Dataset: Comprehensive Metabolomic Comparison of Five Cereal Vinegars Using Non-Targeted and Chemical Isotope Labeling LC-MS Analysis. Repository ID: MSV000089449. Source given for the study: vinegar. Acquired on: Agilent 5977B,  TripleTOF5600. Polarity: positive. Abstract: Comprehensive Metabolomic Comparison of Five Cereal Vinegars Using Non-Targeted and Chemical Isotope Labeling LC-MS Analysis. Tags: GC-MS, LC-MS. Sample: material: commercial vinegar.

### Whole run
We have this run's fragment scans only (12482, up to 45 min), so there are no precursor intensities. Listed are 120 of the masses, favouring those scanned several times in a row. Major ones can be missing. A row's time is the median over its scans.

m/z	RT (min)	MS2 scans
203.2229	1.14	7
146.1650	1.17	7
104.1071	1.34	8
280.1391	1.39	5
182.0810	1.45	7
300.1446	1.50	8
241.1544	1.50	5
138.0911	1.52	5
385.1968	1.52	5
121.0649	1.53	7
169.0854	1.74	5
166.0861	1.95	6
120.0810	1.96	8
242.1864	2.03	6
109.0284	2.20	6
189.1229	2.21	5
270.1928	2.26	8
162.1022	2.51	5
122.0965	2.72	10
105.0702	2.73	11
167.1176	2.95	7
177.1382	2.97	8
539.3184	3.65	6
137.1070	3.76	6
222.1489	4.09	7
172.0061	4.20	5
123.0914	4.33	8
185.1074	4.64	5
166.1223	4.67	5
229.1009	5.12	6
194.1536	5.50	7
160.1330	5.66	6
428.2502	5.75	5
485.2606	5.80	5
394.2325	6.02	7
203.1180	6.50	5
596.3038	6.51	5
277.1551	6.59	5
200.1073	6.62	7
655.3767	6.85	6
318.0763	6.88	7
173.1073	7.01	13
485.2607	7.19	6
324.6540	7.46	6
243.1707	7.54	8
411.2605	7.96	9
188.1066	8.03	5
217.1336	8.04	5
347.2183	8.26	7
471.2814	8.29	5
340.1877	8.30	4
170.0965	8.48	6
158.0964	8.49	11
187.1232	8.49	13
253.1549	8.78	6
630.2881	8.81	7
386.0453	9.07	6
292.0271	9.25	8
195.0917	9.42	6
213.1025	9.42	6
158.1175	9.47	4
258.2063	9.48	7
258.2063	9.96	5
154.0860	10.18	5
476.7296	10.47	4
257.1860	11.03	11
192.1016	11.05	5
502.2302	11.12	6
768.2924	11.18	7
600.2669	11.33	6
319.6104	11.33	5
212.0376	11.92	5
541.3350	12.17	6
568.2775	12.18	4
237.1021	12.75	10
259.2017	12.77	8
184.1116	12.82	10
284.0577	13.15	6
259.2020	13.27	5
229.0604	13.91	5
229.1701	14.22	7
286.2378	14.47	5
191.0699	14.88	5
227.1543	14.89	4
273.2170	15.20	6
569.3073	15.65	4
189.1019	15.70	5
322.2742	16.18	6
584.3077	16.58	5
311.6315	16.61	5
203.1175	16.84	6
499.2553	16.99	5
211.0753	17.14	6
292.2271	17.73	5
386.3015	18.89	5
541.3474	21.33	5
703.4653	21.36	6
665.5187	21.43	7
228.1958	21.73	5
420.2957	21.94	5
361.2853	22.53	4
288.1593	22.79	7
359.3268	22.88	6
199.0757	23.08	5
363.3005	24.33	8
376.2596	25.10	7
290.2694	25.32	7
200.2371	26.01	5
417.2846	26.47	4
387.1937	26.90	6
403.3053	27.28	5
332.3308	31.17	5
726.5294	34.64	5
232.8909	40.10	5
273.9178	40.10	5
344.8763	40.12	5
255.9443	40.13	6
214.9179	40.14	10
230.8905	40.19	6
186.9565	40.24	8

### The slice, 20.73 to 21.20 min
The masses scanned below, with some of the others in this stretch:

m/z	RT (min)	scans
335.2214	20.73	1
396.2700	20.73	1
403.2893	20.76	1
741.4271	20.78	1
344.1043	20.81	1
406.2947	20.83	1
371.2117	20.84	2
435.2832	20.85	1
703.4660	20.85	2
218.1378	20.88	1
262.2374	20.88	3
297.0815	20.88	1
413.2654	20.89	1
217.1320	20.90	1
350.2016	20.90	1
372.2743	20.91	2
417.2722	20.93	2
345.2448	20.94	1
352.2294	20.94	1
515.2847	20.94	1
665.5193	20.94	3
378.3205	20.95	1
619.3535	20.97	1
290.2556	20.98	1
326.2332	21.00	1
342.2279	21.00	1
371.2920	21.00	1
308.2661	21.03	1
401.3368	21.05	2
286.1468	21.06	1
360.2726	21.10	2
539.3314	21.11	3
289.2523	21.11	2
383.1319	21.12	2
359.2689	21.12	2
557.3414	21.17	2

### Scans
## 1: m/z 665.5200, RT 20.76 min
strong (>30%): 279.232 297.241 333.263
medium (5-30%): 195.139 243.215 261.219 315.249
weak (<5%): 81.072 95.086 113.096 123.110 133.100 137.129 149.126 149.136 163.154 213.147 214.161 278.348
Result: Composition C36H73O10+; not identified further. Likely class: Fatty Acyls.
Assigned peaks: 333.263 C18H37O5+; 297.241 C18H33O3+; 279.232 C18H31O2+; 195.139 C12H19O2+; 113.096 C7H13O+

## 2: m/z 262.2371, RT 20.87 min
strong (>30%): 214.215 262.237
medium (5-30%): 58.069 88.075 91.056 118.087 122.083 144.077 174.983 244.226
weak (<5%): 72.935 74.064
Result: Composition C14H32NO3+; not identified further. This scan alone may not settle the call.

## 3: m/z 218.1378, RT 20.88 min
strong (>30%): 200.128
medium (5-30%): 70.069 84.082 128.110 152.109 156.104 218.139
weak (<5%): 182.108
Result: Best ion formula, uncertain: C10H20NO4+. The call may need more than this one scan.
Assigned peaks: 218.139 C10H20NO4+ (precursor); 200.128 C10H18NO3+ (loss of H2O)

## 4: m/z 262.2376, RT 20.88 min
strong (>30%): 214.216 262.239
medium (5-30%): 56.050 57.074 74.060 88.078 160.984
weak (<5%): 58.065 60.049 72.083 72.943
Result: [M+H]+ of C14H31NO3; a weak lead is N,N-bis(2-hydroxyethyl)decan-1-amine oxide, CCCCCCCCCC[N+]([O-])(CCO)CCO or something close to it.
Assigned peaks: 262.239 C14H32NO3+ (precursor); 214.216 C13H28NO+ (loss of CH4O2); 74.060 C3H8NO+; 56.050 C3H6N+

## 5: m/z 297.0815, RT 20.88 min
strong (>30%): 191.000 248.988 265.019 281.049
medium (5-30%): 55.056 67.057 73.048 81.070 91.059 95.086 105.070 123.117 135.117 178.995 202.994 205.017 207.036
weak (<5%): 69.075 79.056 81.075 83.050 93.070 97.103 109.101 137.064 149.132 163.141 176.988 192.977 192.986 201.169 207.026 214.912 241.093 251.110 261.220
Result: Likely siloxane background ion.

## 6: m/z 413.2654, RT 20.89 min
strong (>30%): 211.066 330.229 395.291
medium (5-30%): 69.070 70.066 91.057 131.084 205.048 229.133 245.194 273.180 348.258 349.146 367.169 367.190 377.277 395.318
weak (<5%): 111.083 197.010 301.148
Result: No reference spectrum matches. No formula scored well. Fragments with one fitting formula: 70.066 C4H8N+, 69.070 C5H9+.

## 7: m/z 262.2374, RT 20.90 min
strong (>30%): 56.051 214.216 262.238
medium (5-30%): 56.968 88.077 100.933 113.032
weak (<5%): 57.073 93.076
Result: C14H32NO3+; most likely C14H31NO3 as [M+H]+. No structure assigned. This scan alone may not settle the call.
Structure candidates for C14H31NO3 [M+H]+, most likely first: 0.31 N,N-bis(2-hydroxyethyl)decan-1-amine oxide, CCCCCCCCCC[N+]([O-])(CCO)CCO; 0.69 something else
Assigned peaks: 262.238 C14H32NO3+ (precursor); 214.216 C13H28NO+ (loss of CH4O2); 88.077 C4H10NO+

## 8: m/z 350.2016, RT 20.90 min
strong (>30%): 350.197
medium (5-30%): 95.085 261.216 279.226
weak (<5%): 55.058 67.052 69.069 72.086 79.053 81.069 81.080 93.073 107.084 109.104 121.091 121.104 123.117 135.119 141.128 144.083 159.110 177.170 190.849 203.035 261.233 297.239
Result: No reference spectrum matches. No formula scored well. Fragments with one fitting formula: 95.085 C7H11+, 69.069 C5H9+.

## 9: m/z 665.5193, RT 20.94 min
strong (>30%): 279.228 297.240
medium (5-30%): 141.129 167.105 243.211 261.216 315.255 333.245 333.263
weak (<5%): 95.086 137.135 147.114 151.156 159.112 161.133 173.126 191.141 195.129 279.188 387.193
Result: Composition C36H73O10+; not identified further. This ion alone may not settle the call.

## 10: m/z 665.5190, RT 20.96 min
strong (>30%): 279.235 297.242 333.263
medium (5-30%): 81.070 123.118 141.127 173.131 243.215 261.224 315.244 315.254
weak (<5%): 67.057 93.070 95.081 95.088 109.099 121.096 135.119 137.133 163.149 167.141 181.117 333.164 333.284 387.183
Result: Composition C36H73O10+; not identified further. Likely class: Fatty Acyls.
Assigned peaks: 333.263 C18H37O5+; 315.254 C18H35O4+; 297.242 C18H33O3+; 261.224 C18H29O+; 141.127 C9H17O+; 123.118 C9H15+; 81.070 C6H9+

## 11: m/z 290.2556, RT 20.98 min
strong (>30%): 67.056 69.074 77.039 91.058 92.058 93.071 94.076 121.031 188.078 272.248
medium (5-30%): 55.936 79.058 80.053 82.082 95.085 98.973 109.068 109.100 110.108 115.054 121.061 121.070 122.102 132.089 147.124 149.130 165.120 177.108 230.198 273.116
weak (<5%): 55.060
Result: Composition C20H33O+; not identified further. What was isolated is the M+1 isotope of that ion.

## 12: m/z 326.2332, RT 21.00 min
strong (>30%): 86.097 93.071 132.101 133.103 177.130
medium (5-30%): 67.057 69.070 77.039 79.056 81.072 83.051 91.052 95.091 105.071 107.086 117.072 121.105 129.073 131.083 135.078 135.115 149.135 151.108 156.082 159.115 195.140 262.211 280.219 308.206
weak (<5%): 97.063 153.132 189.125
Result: Best ion formula, uncertain: C18H32NO4+. The call may need more than this one scan. Some main peaks are unassigned, so the spectrum may be mixed.

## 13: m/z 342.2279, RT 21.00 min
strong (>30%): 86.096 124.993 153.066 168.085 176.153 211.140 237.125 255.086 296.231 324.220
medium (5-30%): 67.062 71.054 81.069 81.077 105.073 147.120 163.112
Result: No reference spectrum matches. No formula scored well. Precursor loses H2O to 324.220. Fragments with one fitting formula: 86.096 C5H12N+.

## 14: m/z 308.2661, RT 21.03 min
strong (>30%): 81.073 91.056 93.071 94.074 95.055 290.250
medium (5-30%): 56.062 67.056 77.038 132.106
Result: Best ion formula, uncertain: C20H35O2+. What was isolated is the M+1 isotope of that ion.

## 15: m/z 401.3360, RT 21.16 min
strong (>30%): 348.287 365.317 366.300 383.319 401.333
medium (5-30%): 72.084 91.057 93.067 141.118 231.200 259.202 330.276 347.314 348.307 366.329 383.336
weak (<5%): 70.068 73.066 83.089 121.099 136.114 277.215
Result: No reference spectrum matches. No formula scored well. Precursor loses H2O + NH3 to 366.300, 2 H2O to 365.317.

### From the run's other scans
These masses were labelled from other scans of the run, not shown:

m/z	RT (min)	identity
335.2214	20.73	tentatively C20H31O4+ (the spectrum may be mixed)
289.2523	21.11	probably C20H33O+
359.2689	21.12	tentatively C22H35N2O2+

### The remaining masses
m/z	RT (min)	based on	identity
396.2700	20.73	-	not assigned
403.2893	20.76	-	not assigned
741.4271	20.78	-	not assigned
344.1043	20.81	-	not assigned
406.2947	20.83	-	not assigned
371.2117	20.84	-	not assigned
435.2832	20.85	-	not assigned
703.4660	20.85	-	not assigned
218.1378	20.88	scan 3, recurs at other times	tentatively C10H20NO4+ (perhaps background, or a peak's tail)
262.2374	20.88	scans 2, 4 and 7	tentatively N,N-bis(2-hydroxyethyl)decan-1-amine oxide or an isomer, C14H31NO3 [M+H]+, usually a lab contaminant
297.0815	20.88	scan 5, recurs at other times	probably a siloxane background ion (perhaps background, or a peak's tail)
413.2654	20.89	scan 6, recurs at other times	not assigned (perhaps background, or a peak's tail)
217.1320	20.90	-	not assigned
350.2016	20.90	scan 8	not assigned
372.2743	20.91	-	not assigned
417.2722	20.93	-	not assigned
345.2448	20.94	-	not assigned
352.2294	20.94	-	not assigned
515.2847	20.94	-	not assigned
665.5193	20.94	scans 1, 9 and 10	C36H73O10+
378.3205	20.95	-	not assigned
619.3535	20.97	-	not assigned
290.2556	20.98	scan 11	perhaps an isotope peak of C20H33O+
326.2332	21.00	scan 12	tentatively C18H32NO4+ (the spectrum may be mixed)
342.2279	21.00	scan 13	not assigned
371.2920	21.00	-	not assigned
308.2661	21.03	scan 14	perhaps an isotope peak of C20H35O2+
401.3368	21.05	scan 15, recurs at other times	not assigned (perhaps background, or a peak's tail)
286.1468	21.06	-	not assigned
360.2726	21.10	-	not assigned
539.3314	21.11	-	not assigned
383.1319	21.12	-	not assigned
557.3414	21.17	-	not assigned